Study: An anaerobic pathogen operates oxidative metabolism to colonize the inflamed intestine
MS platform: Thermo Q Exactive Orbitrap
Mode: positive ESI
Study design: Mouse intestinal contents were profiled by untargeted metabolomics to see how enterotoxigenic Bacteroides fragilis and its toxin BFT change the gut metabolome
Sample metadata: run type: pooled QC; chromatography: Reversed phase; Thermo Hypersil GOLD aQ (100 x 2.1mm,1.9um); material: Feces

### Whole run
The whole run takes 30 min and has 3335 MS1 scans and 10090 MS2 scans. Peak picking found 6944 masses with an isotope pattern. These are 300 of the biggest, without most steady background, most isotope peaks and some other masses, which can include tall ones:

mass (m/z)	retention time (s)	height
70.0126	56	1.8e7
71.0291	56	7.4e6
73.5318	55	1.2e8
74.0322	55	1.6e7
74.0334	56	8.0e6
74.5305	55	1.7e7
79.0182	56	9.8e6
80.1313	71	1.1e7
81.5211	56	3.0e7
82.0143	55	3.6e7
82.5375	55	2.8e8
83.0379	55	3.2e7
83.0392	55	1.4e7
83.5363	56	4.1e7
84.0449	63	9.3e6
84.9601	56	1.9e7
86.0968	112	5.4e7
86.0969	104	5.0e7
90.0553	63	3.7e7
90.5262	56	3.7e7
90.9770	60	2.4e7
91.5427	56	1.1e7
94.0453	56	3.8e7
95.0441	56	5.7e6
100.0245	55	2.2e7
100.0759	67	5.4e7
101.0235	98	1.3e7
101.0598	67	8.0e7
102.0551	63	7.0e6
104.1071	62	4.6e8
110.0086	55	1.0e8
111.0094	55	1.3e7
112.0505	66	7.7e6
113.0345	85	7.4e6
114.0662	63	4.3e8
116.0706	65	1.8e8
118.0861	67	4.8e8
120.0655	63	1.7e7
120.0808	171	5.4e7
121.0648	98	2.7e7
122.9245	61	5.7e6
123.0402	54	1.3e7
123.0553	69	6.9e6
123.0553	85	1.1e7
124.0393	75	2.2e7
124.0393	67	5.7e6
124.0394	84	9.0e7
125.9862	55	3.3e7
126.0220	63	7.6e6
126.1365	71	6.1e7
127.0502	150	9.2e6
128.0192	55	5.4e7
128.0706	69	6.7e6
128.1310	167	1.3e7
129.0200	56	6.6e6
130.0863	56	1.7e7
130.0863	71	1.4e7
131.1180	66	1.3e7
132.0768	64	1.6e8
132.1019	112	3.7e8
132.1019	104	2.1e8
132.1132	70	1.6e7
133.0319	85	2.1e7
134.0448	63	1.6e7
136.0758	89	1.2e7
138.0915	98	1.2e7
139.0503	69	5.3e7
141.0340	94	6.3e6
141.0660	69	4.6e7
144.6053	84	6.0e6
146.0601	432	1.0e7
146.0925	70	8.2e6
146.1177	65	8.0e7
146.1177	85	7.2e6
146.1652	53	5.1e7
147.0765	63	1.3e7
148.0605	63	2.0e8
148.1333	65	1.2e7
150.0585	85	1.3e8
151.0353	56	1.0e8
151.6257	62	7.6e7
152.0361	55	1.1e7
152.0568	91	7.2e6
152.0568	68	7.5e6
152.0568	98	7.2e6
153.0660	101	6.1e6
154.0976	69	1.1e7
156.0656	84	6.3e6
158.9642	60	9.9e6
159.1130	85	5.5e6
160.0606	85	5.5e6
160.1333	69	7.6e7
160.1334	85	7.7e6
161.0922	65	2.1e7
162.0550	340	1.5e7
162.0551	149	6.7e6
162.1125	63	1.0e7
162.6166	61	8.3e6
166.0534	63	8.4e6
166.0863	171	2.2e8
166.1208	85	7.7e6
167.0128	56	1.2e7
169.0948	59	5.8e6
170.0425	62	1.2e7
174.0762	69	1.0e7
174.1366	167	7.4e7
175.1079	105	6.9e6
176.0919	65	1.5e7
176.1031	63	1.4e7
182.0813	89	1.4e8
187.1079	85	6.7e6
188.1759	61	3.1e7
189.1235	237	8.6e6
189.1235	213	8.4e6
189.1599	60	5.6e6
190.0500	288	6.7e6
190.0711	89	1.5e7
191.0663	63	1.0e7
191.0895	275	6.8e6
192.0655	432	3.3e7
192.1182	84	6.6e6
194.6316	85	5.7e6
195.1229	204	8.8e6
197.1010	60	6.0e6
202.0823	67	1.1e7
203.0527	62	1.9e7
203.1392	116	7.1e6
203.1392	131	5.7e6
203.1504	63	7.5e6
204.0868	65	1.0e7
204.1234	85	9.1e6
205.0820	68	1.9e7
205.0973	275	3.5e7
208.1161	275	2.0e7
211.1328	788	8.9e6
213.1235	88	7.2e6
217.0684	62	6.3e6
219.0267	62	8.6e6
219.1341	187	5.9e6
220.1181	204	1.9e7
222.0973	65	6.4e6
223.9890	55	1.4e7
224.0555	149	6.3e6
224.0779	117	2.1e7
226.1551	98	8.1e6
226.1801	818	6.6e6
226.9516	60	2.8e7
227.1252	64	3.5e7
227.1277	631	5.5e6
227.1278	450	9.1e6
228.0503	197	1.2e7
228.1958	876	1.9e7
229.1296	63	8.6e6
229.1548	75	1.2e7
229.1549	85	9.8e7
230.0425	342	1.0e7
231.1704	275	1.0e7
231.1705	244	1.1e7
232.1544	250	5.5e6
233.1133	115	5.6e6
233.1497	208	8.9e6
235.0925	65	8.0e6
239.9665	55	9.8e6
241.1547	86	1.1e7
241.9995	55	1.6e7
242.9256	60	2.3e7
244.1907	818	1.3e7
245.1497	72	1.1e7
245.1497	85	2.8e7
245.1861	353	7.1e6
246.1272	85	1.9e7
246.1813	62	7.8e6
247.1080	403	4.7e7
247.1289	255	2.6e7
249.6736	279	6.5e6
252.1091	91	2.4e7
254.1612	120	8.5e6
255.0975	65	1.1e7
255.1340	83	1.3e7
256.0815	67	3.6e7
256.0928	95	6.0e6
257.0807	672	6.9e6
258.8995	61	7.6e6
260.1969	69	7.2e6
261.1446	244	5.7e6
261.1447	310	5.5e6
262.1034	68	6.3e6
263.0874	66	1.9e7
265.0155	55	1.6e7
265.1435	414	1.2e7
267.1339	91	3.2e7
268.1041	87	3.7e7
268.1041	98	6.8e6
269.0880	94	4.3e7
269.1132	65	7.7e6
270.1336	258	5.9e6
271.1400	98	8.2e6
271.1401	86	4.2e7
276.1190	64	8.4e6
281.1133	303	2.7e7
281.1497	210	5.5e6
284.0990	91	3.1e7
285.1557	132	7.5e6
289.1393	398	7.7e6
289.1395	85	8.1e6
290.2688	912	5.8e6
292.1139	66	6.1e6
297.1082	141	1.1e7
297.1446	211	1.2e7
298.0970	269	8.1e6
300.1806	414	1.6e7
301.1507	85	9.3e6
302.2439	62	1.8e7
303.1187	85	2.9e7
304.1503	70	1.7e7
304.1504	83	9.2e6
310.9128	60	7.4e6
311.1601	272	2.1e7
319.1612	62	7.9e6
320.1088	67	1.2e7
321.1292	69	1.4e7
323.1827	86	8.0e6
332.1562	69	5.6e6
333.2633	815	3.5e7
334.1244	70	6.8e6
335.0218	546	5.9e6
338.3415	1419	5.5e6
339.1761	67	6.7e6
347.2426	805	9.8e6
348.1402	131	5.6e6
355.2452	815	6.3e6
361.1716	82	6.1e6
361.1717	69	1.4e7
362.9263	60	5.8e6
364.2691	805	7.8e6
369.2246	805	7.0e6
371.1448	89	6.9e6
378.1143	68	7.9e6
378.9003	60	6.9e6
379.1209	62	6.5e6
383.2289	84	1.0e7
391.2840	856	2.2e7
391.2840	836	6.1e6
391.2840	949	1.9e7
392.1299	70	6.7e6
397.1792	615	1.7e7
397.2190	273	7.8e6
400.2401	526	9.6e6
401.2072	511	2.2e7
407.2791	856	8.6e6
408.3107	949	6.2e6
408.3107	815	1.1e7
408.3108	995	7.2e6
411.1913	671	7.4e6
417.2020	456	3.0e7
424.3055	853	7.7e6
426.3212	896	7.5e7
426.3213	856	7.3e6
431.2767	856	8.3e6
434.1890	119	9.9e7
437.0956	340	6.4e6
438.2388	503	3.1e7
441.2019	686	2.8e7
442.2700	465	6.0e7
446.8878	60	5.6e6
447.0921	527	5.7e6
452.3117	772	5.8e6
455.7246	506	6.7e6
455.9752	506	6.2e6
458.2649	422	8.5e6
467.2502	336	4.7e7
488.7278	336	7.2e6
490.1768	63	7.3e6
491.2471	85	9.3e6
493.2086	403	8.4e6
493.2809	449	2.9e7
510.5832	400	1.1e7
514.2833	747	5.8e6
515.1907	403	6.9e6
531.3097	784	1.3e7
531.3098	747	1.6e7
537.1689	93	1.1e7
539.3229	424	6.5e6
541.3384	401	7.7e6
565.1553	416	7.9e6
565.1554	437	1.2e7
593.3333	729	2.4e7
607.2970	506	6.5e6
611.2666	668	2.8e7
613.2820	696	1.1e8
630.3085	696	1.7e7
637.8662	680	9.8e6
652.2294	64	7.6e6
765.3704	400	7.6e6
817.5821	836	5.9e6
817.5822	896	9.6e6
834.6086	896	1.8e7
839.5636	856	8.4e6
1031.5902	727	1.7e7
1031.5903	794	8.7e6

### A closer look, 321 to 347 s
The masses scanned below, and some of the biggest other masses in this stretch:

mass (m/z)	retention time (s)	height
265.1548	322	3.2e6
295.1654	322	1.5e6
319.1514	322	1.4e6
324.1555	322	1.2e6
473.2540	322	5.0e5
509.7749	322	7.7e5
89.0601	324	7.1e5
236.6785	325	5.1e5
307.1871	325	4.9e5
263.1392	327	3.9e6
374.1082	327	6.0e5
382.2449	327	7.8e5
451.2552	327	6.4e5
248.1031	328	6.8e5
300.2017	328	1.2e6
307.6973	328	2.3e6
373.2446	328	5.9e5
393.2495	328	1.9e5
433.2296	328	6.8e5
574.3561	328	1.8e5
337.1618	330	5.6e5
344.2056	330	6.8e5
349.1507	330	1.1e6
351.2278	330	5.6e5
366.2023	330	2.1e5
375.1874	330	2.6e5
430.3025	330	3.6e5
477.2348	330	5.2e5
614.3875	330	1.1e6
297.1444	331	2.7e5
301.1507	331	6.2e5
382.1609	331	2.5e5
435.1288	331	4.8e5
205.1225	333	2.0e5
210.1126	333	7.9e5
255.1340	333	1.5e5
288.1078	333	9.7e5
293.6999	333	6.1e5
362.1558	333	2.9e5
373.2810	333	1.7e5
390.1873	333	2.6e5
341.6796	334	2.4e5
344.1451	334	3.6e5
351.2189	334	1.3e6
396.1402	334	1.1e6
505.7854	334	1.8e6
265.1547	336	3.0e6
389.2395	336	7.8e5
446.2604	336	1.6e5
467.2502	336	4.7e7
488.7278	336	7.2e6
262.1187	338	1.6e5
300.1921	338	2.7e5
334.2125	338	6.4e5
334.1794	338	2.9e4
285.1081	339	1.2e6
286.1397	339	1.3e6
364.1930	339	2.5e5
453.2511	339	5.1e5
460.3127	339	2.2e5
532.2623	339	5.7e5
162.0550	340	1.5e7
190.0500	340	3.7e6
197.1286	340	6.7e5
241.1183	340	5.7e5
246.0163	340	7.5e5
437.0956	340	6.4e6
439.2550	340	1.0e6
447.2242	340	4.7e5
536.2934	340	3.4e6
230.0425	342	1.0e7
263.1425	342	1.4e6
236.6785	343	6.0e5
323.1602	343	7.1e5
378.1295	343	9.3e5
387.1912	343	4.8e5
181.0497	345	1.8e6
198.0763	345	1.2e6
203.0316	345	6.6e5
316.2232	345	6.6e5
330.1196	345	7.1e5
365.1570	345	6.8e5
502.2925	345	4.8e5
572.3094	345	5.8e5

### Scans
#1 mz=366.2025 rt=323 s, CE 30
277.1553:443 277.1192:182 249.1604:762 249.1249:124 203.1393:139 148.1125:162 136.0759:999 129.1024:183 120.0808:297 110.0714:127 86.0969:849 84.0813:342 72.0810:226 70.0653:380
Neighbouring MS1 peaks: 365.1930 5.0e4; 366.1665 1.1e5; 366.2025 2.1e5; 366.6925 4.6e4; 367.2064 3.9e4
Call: [M+H]+ of C18H27N3O5; a weak lead is Tyr-Ile-Ala, CCC(C)C(NC(=O)C(N)Cc1ccc(O)cc1)C(=O)NC(C)C(=O)O or something close to it.
Annotated peaks: 70.0653 = C4H8N+; 72.0810 = C4H10N+; 84.0813 = C5H10N+; 86.0969 = C5H12N+; 110.0714 = C5H8N3+; 120.0808 = C8H10N+; 129.1024 = C6H13N2O+; 136.0759 = C8H10NO+; 148.1125 = C10H14N+; 203.1393 = C9H19N2O3+; 249.1604 = C14H21N2O2+; 277.1192 = C14H17N2O4+ (C4H11NO lost); 277.1553 = C15H21N2O3+ (C3H7NO2 lost)

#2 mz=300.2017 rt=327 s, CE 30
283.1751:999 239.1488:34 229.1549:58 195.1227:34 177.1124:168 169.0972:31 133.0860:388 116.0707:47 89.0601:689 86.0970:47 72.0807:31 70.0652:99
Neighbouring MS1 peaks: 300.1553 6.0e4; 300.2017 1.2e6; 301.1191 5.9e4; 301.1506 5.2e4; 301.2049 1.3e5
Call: [M+NH4]+ of C12H26O7: Hexaethylene glycol, OCCOCCOCCOCCOCCOCCO. Likely class: Organooxygen compounds.
Possible structures for C12H26O7 [M+NH4]+ (probability): Hexaethylene glycol, OCCOCCOCCOCCOCCOCCO, p=92%; other, p=8%
Annotated peaks: 89.0601 = C4H9O2+ (piece *CCOCCO); 133.0860 = C6H13O3+ (piece *CCOCCOCCO); 283.1751 = C12H27O7+ (NH3 lost)

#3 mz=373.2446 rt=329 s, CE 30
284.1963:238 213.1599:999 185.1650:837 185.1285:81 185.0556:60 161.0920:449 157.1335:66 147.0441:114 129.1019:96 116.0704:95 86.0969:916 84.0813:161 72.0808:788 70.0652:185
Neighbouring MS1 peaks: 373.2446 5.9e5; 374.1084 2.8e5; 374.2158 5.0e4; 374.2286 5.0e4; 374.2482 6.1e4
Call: Likely formula C17H32N4O5 ([M+H]+, ion C17H33N4O5+). Likely class: Polypeptides.
Possible structures for C17H32N4O5 [M+H]+ (probability): CCC(C)C(NC(=O)C(N)C(C)C)C(=O)NC(C)C(=O)NC(C)C(=O)O (in silico), p=15%; other, p=85%
Annotated peaks: 70.0652 = C4H8N+; 72.0808 = C4H10N+; 84.0813 = C5H10N+; 86.0969 = C5H12N+; 116.0704 = C5H10NO2+; 129.1019 = C6H13N2O+; 147.0441 = C9H7O2+; 157.1335 = C8H17N2O+; 161.0920 = C6H13N2O3+; 185.0556 = C7H9N2O4+; 185.1285 = C9H17N2O2+; 185.1650 = C10H21N2O+; 213.1599 = C11H21N2O2+; 284.1963 = C14H26N3O3+ (C3H7NO2 lost)

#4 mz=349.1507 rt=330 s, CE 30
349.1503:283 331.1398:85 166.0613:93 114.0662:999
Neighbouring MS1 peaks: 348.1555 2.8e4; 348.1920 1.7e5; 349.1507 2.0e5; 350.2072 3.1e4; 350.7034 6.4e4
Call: Formula candidates: C16H21N4O5+ 0.90. Top candidate: [M+H]+ of C16H20N4O5. Under C16H21N4O5+: peaks explained: 331.1398 C16H19N4O4+, 166.0613 C7H8N3O2+, 114.0662 C4H8N3O+.

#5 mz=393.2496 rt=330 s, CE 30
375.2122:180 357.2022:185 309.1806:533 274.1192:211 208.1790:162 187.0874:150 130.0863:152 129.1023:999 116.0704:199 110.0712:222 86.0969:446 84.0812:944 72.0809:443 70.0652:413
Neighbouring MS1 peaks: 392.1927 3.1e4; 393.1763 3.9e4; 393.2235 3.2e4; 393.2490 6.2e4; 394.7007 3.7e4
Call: By mass alone: 130.0863 C6H12NO2+, 129.1023 C6H13N2O+, 116.0704 C5H10NO2+, 110.0712 C5H8N3+, 86.0969 C5H12N+, 84.0812 C5H10N+, 72.0809 C4H10N+, 70.0652 C4H8N+. Commonly read as 110.0712 (histidine immonium), 86.0969 (leucine or isoleucine immonium), 84.0812 (lysine or pipecolate immonium), though other structures fit. Formula candidates: C20H33N4O4+ 0.49. The spectrum may be mixed.

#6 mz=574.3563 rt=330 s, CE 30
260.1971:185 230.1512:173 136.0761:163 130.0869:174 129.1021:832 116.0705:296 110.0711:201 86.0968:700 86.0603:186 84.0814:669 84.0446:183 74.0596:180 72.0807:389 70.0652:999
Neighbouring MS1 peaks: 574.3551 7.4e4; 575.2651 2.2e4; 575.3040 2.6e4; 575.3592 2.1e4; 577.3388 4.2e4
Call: By mass alone: 136.0761 C8H10NO+, 130.0869 C6H12NO2+, 129.1021 C6H13N2O+, 116.0705 C5H10NO2+, 110.0711 C5H8N3+, 86.0968 C5H12N+, 86.0603 C4H8NO+, 84.0814 C5H10N+, 84.0446 C4H6NO+, 74.0596 C3H8NO+, 72.0807 C4H10N+, 70.0652 C4H8N+. Commonly read as 136.0761 (tyrosine immonium), 110.0711 (histidine immonium), 86.0968 (leucine or isoleucine immonium), though other structures fit.

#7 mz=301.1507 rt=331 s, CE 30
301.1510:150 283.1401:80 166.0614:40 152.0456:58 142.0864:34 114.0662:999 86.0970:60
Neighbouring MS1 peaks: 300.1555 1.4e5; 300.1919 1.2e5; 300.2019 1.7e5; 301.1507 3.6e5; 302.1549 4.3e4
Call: Likely formula C12H20N4O5 ([M+H]+, ion C12H21N4O5+). A better scan would help confirm this.
Annotated peaks: 86.0970 = C5H12N+; 114.0662 = C4H8N3O+; 152.0456 = C6H6N3O2+; 166.0614 = C7H8N3O2+; 283.1401 = C12H19N4O4+ (H2O lost); 301.1510 = precursor

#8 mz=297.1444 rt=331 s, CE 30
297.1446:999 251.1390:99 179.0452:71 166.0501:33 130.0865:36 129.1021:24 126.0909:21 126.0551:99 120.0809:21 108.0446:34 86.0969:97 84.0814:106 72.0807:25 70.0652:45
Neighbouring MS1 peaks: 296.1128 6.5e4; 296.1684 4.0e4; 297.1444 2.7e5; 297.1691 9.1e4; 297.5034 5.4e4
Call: Likely formula C14H20N2O5 ([M+H]+, ion C14H21N2O5+). Likely class: Carboxylic acids and derivatives.
Annotated peaks: 70.0652 = C4H8N+; 72.0807 = C4H10N+; 84.0814 = C5H10N+; 86.0969 = C5H12N+; 108.0446 = C6H6NO+; 120.0809 = C8H10N+; 126.0551 = C6H8NO2+; 126.0909 = C7H12NO+; 129.1021 = C6H13N2O+; 130.0865 = C6H12NO2+; 166.0501 = C8H8NO3+; 179.0452 = C8H7N2O3+; 251.1390 = C13H19N2O3+ (CH2O2 lost); 297.1446 = precursor

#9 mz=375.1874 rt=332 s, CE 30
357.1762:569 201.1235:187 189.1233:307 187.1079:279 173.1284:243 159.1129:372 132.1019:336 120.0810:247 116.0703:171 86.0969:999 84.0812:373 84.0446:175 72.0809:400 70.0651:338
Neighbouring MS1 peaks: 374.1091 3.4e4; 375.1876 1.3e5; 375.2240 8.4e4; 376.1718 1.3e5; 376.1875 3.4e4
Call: Best ion formula, uncertain: C15H27N4O7+.
Possible structures for C15H26N4O7 [M+H]+ (probability): Gln-Asp-Ile, CCC(C)C(NC(=O)C(CC(=O)O)NC(=O)C(N)CCC(N)=O)C(=O)O, p=16%; other, p=84%
Annotated peaks: 70.0651 = C4H8N+; 72.0809 = C4H10N+; 84.0446 = C4H6NO+; 84.0812 = C5H10N+; 86.0969 = C5H12N+; 116.0703 = C5H10NO2+; 120.0810 = C8H10N+; 132.1019 = C6H14NO2+; 159.1129 = C7H15N2O2+; 173.1284 = C8H17N2O2+; 187.1079 = C8H15N2O3+; 189.1233 = C8H17N2O3+; 201.1235 = C9H17N2O3+; 357.1762 = C15H25N4O6+ (H2O lost)

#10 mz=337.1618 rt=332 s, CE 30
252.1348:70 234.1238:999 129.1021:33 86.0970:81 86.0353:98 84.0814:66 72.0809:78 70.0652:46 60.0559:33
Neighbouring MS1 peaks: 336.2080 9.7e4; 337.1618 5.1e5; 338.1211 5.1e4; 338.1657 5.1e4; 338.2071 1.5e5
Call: Best ion formula, uncertain: C14H21N6O4+. Another ion of the same compound would help confirm this.
Annotated peaks: 70.0652 = C4H8N+; 72.0809 = C4H10N+; 84.0814 = C5H10N+; 86.0970 = C5H12N+; 234.1238 = C12H16N3O2+; 252.1348 = C12H18N3O3+ (C2H3N3O lost)

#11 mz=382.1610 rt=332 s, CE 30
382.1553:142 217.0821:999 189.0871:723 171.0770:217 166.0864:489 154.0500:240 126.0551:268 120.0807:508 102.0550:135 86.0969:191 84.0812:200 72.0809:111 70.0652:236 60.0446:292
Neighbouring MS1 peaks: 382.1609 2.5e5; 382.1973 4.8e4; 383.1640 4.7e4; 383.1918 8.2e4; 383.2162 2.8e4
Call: Likely formula C17H23N3O7 ([M+H]+, ion C17H24N3O7+).
Possible structures for C17H23N3O7 [M+H]+ (probability): Thr-Asp-Phe, CC(O)C(N)C(=O)NC(CC(=O)O)C(=O)NC(Cc1ccccc1)C(=O)O, p=11%; Asp-Thr-Phe, CC(O)C(NC(=O)C(N)CC(=O)O)C(=O)NC(Cc1ccccc1)C(=O)O, p=7%; Glu-Ser-Phe, NC(CCC(=O)O)C(=O)NC(CO)C(=O)NC(Cc1ccccc1)C(=O)O, p=3%; other, p=79%
Annotated peaks: 60.0446 = C2H6NO+; 70.0652 = C4H8N+; 72.0809 = C4H10N+; 84.0812 = C5H10N+; 86.0969 = C5H12N+; 102.0550 = C4H8NO2+; 120.0807 = C8H10N+; 126.0551 = C6H8NO2+; 154.0500 = C7H8NO3+; 166.0864 = C9H12NO2+; 171.0770 = C7H11N2O3+; 189.0871 = C7H13N2O4+; 217.0821 = C8H13N2O5+

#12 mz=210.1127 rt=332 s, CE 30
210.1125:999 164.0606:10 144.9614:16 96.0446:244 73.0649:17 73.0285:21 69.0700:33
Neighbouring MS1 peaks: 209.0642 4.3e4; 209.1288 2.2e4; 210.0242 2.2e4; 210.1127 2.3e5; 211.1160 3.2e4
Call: Best ion formula, uncertain: C11H16NO3+.
Possible structures for C11H15NO3 [M+H]+ (probability): 6-(4-oxo-1-pyridinyl)hexanoic acid, O=C(O)CCCCCn1ccc(=O)cc1, p=11%; 6-pyridin-3-yloxyhexanoic acid, O=C(O)CCCCCOc1cccnc1, p=5%; other, p=84%
Annotated peaks: 69.0700 = C5H9+; 73.0285 = C3H5O2+; 73.0649 = C4H9O+; 96.0446 = C5H6NO+; 210.1125 = precursor

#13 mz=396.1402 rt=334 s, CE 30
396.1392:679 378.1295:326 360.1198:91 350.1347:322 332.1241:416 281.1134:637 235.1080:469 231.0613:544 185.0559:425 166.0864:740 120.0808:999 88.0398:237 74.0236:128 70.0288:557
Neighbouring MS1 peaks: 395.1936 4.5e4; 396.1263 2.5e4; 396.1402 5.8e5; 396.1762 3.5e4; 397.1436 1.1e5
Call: Likely formula C17H21N3O8 ([M+H]+, ion C17H22N3O8+).
Possible structures for C17H21N3O8 [M+H]+ (probability): NC(CC(=O)NC(CC(=O)O)C(=O)NC(Cc1ccccc1)C(=O)O)C(=O)O, p=20%; Asp-Asp-Phe, NC(CC(=O)O)C(=O)NC(CC(=O)O)C(=O)NC(Cc1ccccc1)C(=O)O, p=16%; other, p=64%
Annotated peaks: 70.0288 = C3H4NO+; 74.0236 = C2H4NO2+; 88.0398 = C3H6NO2+; 120.0808 = C8H10N+; 166.0864 = C9H12NO2+; 185.0559 = C7H9N2O4+; 231.0613 = C8H11N2O6+; 235.1080 = C12H15N2O3+; 281.1134 = C13H17N2O5+; 332.1241 = C16H18N3O5+ (CH2O2 + H2O lost); 350.1347 = C16H20N3O6+ (CH2O2 lost); 360.1198 = C17H18N3O6+ (2 H2O lost); 378.1295 = C17H20N3O7+ (H2O lost); 396.1392 = precursor

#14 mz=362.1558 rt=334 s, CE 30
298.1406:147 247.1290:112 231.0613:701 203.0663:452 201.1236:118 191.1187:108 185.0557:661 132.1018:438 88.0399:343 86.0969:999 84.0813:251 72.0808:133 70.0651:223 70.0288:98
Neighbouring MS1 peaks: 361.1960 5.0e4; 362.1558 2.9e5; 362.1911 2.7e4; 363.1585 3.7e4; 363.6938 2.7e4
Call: Likely formula C14H23N3O8 ([M+H]+, ion C14H24N3O8+). Likely class: Polypeptides.
Possible structures for C14H23N3O8 [M+H]+ (probability): Asp-Asp-Leu, CC(C)CC(NC(=O)C(CC(=O)O)NC(=O)C(N)CC(=O)O)C(=O)O, p=8%; Asp-Asp-Ile, CCC(C)C(NC(=O)C(CC(=O)O)NC(=O)C(N)CC(=O)O)C(=O)O, p=8%; other, p=84%
Annotated peaks: 70.0288 = C3H4NO+; 70.0651 = C4H8N+; 72.0808 = C4H10N+; 84.0813 = C5H10N+; 86.0969 = C5H12N+; 88.0399 = C3H6NO2+; 132.1018 = C6H14NO2+; 185.0557 = C7H9N2O4+; 191.1187 = C11H15N2O+; 201.1236 = C9H17N2O3+; 203.0663 = C7H11N2O5+; 231.0613 = C8H11N2O6+; 247.1290 = C10H19N2O5+; 298.1406 = C13H20N3O5+ (CH2O2 + H2O lost)

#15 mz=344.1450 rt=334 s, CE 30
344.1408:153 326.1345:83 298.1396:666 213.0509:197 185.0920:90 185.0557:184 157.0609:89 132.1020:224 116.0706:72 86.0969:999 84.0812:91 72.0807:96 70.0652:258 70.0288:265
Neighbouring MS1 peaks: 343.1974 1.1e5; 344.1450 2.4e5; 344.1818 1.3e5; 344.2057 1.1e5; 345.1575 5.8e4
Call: Comes out with scan 14, and the two masses fit one molecule, C14H23N3O8, as [M+H]+ there and [M+H-H2O]+ here. That would make the ion C14H22N3O7+.
Annotated peaks: 70.0288 = C3H4NO+; 70.0652 = C4H8N+; 72.0807 = C4H10N+; 84.0812 = C5H10N+; 86.0969 = C5H12N+; 116.0706 = C5H10NO2+; 132.1020 = C6H14NO2+; 157.0609 = C6H9N2O3+; 185.0557 = C7H9N2O4+; 185.0920 = C8H13N2O3+; 213.0509 = C8H9N2O5+; 298.1396 = C13H20N3O5+ (CH2O2 lost); 326.1345 = C14H20N3O6+ (H2O lost)

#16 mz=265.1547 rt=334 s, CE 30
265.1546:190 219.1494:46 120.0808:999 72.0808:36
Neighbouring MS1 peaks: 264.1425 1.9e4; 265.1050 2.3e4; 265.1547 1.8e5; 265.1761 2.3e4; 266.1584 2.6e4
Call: [M+H]+ of C14H20N2O3; probably Phenylalanylvaline, CC(C)C(NC(=O)C(N)Cc1ccccc1)C(=O)O or a near isomer. Likely class: Carboxylic acids and derivatives.
Annotated peaks: 120.0808 = C8H10N+; 219.1494 = C13H19N2O+ (CH2O2 lost); 265.1546 = precursor

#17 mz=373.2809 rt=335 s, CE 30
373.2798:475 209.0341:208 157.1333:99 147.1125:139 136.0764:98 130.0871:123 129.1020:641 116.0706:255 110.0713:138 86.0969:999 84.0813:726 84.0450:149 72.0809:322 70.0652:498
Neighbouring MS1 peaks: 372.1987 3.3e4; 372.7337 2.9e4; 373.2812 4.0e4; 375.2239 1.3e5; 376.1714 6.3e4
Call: [M+H]+ of C18H36N4O4; a weak lead is Lys-Ile-Leu, CCC(C)C(NC(=O)C(N)CCCCN)C(=O)NC(CC(C)C)C(=O)O or something close to it. Likely class: Polypeptides.
Annotated peaks: 70.0652 = C4H8N+; 72.0809 = C4H10N+; 84.0450 = C4H6NO+; 84.0813 = C5H10N+; 86.0969 = C5H12N+; 110.0713 = C5H8N3+; 116.0706 = C5H10NO2+; 129.1020 = C6H13N2O+; 130.0871 = C6H12NO2+; 136.0764 = C8H10NO+; 147.1125 = C6H15N2O2+; 157.1333 = C8H17N2O+; 373.2798 = precursor

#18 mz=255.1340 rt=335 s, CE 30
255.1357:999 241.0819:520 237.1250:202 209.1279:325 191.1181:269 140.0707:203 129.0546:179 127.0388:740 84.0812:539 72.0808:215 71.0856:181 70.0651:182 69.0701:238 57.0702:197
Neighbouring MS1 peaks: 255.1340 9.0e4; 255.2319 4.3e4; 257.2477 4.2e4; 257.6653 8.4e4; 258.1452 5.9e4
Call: Losses from the precursor: CH2O2 to 209.1279, CH2O2 + H2O to 191.1181. By mass alone: 140.0707 C7H10NO2+, 129.0546 C6H9O3+, 127.0388 C6H7O3+, 84.0812 C5H10N+, 72.0808 C4H10N+, 71.0856 C5H11+, 70.0651 C4H8N+, 69.0701 C5H9+, 57.0702 C4H9+. Commonly read as 84.0812 (lysine or pipecolate immonium), 70.0651 (proline immonium), though other structures fit.

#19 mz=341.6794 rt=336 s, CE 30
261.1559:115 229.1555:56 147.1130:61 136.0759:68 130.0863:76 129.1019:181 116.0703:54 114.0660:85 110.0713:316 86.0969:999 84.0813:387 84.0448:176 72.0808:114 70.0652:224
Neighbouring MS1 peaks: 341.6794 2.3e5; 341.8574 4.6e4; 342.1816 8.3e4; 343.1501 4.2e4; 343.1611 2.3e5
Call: By mass alone: 136.0759 C8H10NO+, 130.0863 C6H12NO2+, 129.1019 C6H13N2O+, 116.0703 C5H10NO2+, 114.0660 C4H8N3O+, 110.0713 C5H8N3+, 86.0969 C5H12N+, 84.0813 C5H10N+, 84.0448 C4H6NO+, 72.0808 C4H10N+, 70.0652 C4H8N+. Commonly read as 110.0713 (histidine immonium), 86.0969 (leucine or isoleucine immonium), 84.0813 (lysine or pipecolate immonium), though other structures fit.

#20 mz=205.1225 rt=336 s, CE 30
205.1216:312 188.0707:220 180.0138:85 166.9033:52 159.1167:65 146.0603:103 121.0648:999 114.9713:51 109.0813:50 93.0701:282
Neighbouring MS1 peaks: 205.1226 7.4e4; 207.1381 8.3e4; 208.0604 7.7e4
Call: Ion formula C13H17O2+; adduct and structure open. A better scan would help confirm this.
Annotated peaks: 93.0701 = C7H9+; 121.0648 = C8H9O+ (C5H8O lost); 159.1167 = C12H15+ (CH2O2 lost); 205.1216 = precursor

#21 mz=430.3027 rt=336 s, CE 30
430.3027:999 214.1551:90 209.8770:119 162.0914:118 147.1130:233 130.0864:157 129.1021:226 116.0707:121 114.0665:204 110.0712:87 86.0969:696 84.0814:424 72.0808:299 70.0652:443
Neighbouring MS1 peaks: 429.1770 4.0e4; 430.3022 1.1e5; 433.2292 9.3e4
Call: Likely formula C20H39N5O5 ([M+H]+, ion C20H40N5O5+). Likely class: Polypeptides.
Annotated peaks: 70.0652 = C4H8N+; 72.0808 = C4H10N+; 84.0814 = C5H10N+; 86.0969 = C5H12N+; 110.0712 = C5H8N3+; 114.0665 = C4H8N3O+; 116.0707 = C5H10NO2+; 129.1021 = C6H13N2O+; 130.0864 = C6H12NO2+; 147.1130 = C6H15N2O2+; 162.0914 = C10H12NO+; 214.1551 = C10H20N3O2+; 430.3027 = precursor

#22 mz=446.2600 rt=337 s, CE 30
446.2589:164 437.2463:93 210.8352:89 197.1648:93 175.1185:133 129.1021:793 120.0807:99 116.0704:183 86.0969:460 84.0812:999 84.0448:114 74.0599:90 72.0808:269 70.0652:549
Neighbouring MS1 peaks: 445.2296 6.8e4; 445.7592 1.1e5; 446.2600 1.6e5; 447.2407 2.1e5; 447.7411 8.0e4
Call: By mass alone: 129.1021 C6H13N2O+, 120.0807 C8H10N+, 116.0704 C5H10NO2+, 86.0969 C5H12N+, 84.0812 C5H10N+, 84.0448 C4H6NO+, 74.0599 C3H8NO+, 72.0808 C4H10N+, 70.0652 C4H8N+. Commonly read as 86.0969 (leucine or isoleucine immonium), 84.0812 (lysine or pipecolate immonium), 70.0652 (proline immonium), though other structures fit. Formula candidates: C19H36N5O7+ 0.10.

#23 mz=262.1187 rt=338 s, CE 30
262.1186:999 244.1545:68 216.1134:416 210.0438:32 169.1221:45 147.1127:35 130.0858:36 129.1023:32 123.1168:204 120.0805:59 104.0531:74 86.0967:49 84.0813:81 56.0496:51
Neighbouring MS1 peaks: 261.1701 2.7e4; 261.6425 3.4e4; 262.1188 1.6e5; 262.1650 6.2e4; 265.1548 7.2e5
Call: Best ion formula, uncertain: C13H16N3O3+.
Annotated peaks: 56.0496 = C3H6N+; 84.0813 = C5H10N+; 86.0967 = C5H12N+; 120.0805 = C8H10N+; 130.0858 = C6H12NO2+; 216.1134 = C12H14N3O+ (CH2O2 lost); 262.1186 = precursor

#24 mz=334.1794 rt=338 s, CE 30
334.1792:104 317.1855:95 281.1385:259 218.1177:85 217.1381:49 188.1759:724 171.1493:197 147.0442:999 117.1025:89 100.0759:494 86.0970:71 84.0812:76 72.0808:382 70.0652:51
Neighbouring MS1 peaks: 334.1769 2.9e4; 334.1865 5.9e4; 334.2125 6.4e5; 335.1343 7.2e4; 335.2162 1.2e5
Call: By mass alone: 171.1493 C9H19N2O+, 117.1025 C5H13N2O+, 100.0759 C5H10NO+, 86.0970 C5H12N+, 84.0812 C5H10N+, 72.0808 C4H10N+, 70.0652 C4H8N+. The spectrum may be mixed.

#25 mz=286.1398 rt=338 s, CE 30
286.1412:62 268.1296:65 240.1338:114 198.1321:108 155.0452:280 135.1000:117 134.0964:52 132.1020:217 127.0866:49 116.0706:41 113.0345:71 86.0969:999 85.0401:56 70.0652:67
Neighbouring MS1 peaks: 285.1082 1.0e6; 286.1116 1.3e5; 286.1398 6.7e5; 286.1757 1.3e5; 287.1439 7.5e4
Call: Likely formula C12H19N3O5 ([M+H]+, ion C12H20N3O5+). Likely class: Carboxylic acids and derivatives.
Possible structures for C12H19N3O5 [M+H]+ (probability): CC(C)CC(NC(=O)CCC1NC(=O)NC1=O)C(=O)O, p=26%; other, p=74%
Annotated peaks: 70.0652 = C4H8N+; 85.0401 = C3H5N2O+; 86.0969 = C5H12N+; 113.0345 = C4H5N2O2+; 116.0706 = C5H10NO2+; 127.0866 = C6H11N2O+; 132.1020 = C6H14NO2+; 134.0964 = C9H12N+; 155.0452 = C6H7N2O3+; 240.1338 = C11H18N3O3+ (CH2O2 lost); 268.1296 = C12H18N3O4+ (H2O lost); 286.1412 = precursor

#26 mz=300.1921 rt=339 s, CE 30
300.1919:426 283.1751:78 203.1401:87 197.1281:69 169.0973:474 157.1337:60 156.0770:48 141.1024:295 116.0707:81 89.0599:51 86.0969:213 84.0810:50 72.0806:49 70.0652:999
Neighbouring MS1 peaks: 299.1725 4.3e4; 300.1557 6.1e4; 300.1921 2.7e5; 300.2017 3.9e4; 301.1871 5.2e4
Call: Likely formula C14H25N3O4 ([M+H]+, ion C14H26N3O4+). Likely class: Carboxylic acids and derivatives.
Possible structures for C14H25N3O4 [M+H]+ (probability): Ala-Ile-Pro, CCC(C)C(NC(=O)C(C)N)C(=O)N1CCCC1C(=O)O, p=20%; Ala-Leu-Pro, CC(C)CC(NC(=O)C(C)N)C(=O)N1CCCC1C(=O)O, p=7%; other, p=73%
Annotated peaks: 70.0652 = C4H8N+; 72.0806 = C4H10N+; 84.0810 = C5H10N+; 86.0969 = C5H12N+; 116.0707 = C5H10NO2+; 141.1024 = C7H13N2O+; 156.0770 = C6H10N3O2+; 157.1337 = C8H17N2O+; 169.0973 = C8H13N2O2+; 197.1281 = C10H17N2O2+; 203.1401 = C9H19N2O3+ (C5H7NO lost); 300.1919 = precursor

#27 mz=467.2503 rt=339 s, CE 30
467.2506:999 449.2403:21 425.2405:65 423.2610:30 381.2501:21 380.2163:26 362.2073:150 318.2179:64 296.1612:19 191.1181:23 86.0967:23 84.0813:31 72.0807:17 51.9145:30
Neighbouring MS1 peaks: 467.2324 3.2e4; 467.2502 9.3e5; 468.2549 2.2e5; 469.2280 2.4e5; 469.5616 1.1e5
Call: Likely formula C22H34N4O7 ([M+H]+, ion C22H35N4O7+). Likely class: Carboxylic acids and derivatives.
Possible structures for C22H34N4O7 [M+H]+ (probability): CC(=O)NC(CCCCN=c1ccn(CCCCC(NC(C)=O)C(=O)O)c(C)c1O)C(=O)O, p=30%; other, p=70%
Annotated peaks: 72.0807 = C4H10N+; 84.0813 = C5H10N+; 86.0967 = C5H12N+; 191.1181 = C11H15N2O+; 296.1612 = C14H22N3O4+; 318.2179 = C18H28N3O2+; 362.2073 = C19H28N3O4+; 381.2501 = C19H33N4O4+ (C3H2O3 lost); 423.2610 = C21H35N4O5+ (CO2 lost); 425.2405 = C20H33N4O6+ (C2H2O lost); 449.2403 = C22H33N4O6+ (H2O lost); 467.2506 = precursor

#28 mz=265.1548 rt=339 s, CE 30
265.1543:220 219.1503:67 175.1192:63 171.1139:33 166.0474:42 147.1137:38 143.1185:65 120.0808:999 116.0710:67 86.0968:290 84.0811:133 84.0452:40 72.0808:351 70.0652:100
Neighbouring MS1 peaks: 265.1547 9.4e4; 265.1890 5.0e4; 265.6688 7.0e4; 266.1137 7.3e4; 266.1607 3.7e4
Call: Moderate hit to Phenylalanylvaline, CC(C)C(NC(=O)C(N)Cc1ccccc1)C(=O)O; C14H20N2O3 as [M+H]+. The formula is firmer than the structure. Belongs to Organic acids and derivatives > Carboxylic acids and derivatives.
Annotated peaks: 70.0652 = C4H8N+; 72.0808 = C4H10N+; 84.0452 = C4H6NO+; 84.0811 = C5H10N+; 86.0968 = C5H12N+; 120.0808 = C8H10N+; 219.1503 = C13H19N2O+ (CH2O2 lost); 265.1543 = precursor

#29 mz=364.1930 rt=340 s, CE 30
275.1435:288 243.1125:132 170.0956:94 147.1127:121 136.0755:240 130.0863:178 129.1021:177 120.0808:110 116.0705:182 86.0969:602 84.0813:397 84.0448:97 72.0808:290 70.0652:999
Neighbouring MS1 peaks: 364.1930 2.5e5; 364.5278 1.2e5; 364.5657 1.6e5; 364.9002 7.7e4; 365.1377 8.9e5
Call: By mass alone: 147.1127 C6H15N2O2+, 136.0755 C8H10NO+, 130.0863 C6H12NO2+, 129.1021 C6H13N2O+, 120.0808 C8H10N+, 116.0705 C5H10NO2+, 86.0969 C5H12N+, 84.0813 C5H10N+, 84.0448 C4H6NO+, 72.0808 C4H10N+, 70.0652 C4H8N+. Commonly read as 136.0755 (tyrosine immonium), 86.0969 (leucine or isoleucine immonium), 84.0813 (lysine or pipecolate immonium), though other structures fit. The spectrum may be mixed.

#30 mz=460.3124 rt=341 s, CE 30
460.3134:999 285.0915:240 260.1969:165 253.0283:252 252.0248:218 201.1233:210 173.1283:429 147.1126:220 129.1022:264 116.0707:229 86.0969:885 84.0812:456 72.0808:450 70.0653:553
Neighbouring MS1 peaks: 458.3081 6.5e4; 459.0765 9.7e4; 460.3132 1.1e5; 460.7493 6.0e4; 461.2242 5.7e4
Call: Likely formula C21H41N5O6 ([M+H]+, ion C21H42N5O6+). Likely class: Polypeptides.
Annotated peaks: 70.0653 = C4H8N+; 72.0808 = C4H10N+; 84.0812 = C5H10N+; 86.0969 = C5H12N+; 116.0707 = C5H10NO2+; 129.1022 = C6H13N2O+; 147.1126 = C6H15N2O2+; 173.1283 = C8H17N2O2+; 201.1233 = C9H17N2O3+; 260.1969 = C12H26N3O3+; 460.3134 = precursor

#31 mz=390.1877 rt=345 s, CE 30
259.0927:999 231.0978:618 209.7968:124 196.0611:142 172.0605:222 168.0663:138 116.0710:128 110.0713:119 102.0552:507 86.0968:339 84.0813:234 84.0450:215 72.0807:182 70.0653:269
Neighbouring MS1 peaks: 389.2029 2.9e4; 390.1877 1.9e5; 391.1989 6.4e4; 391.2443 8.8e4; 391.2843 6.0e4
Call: Likely formula C16H27N3O8 ([M+H]+, ion C16H28N3O8+).
Annotated peaks: 70.0653 = C4H8N+; 72.0807 = C4H10N+; 84.0450 = C4H6NO+; 84.0813 = C5H10N+; 86.0968 = C5H12N+; 102.0552 = C4H8NO2+; 110.0713 = C5H8N3+; 116.0710 = C5H10NO2+; 168.0663 = C8H10NO3+; 172.0605 = C7H10NO4+; 196.0611 = C9H10NO4+; 231.0978 = C9H15N2O5+; 259.0927 = C10H15N2O6+

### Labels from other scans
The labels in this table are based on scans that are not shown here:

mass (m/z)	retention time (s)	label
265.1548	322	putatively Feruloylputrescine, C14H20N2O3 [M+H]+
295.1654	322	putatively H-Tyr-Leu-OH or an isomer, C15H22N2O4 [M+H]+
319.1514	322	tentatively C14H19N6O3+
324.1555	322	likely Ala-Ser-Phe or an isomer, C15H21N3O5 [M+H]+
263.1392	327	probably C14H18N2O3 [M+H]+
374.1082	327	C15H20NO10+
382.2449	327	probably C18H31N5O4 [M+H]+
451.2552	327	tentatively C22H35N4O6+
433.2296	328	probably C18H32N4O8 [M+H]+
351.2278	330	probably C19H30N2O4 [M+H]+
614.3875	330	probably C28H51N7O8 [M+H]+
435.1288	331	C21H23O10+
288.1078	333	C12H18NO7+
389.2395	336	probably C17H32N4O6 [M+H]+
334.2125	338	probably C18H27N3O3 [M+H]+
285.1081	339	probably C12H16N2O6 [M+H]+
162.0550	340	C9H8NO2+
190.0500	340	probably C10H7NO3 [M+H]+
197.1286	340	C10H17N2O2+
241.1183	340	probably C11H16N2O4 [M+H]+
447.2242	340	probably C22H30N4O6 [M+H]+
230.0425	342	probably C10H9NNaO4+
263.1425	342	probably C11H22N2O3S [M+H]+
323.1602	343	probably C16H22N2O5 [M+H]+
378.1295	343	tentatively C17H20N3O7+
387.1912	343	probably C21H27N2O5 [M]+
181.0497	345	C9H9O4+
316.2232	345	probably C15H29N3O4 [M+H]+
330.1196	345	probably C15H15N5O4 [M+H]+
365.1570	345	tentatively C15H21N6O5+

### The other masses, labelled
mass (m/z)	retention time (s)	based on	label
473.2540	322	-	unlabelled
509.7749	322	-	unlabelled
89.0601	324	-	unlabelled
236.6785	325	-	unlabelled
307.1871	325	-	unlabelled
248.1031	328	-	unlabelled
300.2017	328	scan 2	Hexaethylene glycol, C12H26O7 [M+NH4]+, usually a lab contaminant
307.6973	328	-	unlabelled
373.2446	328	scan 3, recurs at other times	probably C17H32N4O5 [M+H]+ (perhaps background, or a peak's tail)
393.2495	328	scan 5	unlabelled
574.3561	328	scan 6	unlabelled
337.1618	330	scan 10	tentatively C14H21N6O4+
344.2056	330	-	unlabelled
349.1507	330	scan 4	unlabelled
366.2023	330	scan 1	tentatively Tyr-Ile-Ala or an isomer, C18H27N3O5 [M+H]+
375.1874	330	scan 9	tentatively C15H27N4O7+
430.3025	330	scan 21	probably C20H39N5O5 [M+H]+
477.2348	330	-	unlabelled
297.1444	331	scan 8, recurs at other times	probably C14H20N2O5 [M+H]+ (perhaps background, or a peak's tail)
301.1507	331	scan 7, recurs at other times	probably C12H20N4O5 [M+H]+ (perhaps background, or a peak's tail)
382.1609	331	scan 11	probably C17H23N3O7 [M+H]+
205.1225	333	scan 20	probably C13H17O2+
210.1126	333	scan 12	tentatively C11H16NO3+
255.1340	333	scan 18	unlabelled
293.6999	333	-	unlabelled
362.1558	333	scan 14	probably C14H23N3O8 [M+H]+
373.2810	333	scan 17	tentatively Lys-Ile-Leu or an isomer, C18H36N4O4 [M+H]+
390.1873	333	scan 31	probably C16H27N3O8 [M+H]+
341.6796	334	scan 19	unlabelled
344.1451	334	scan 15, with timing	probably [M+H-H2O]+ of the molecule that gives 362.1558 (C14H23N3O8)
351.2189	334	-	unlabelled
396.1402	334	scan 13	probably C17H21N3O8 [M+H]+
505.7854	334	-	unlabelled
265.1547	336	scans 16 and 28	likely Phenylalanylvaline or an isomer, C14H20N2O3 [M+H]+
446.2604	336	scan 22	unlabelled
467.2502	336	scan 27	probably C22H34N4O7 [M+H]+
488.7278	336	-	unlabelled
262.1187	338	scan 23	tentatively C13H16N3O3+
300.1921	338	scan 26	probably C14H25N3O4 [M+H]+
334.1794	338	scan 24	unlabelled
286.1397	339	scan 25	probably C12H19N3O5 [M+H]+
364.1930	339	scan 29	unlabelled
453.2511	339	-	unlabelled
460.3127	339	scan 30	probably C21H41N5O6 [M+H]+
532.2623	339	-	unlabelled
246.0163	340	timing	probably [M+K]+ of the molecule that gives 230.0425 (C10H9NO4)
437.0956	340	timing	probably [2M+Na]+ of the molecule that gives 230.0425 (C10H9NO4)
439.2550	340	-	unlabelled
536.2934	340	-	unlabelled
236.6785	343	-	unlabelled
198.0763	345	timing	probably [M+NH4]+ of the molecule that gives 181.0497 (C9H8O4)
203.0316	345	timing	probably [M+Na]+ of the molecule that gives 181.0497 (C9H8O4)
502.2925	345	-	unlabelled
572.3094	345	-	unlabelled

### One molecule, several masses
- At 333 s, 2 masses probably come from one molecule, C14H23N3O8: 362.1558 [M+H]+ and 344.1451 [M+H-H2O]+.
- At 342 s, 3 masses probably come from one molecule, C10H9NO4: 230.0425 [M+Na]+, 246.0163 [M+K]+ and 437.0956 [2M+Na]+.
- At 345 s, 3 masses probably come from one molecule, C9H8O4: 181.0497 [M+H]+, 203.0316 [M+Na]+ and 198.0763 [M+NH4]+.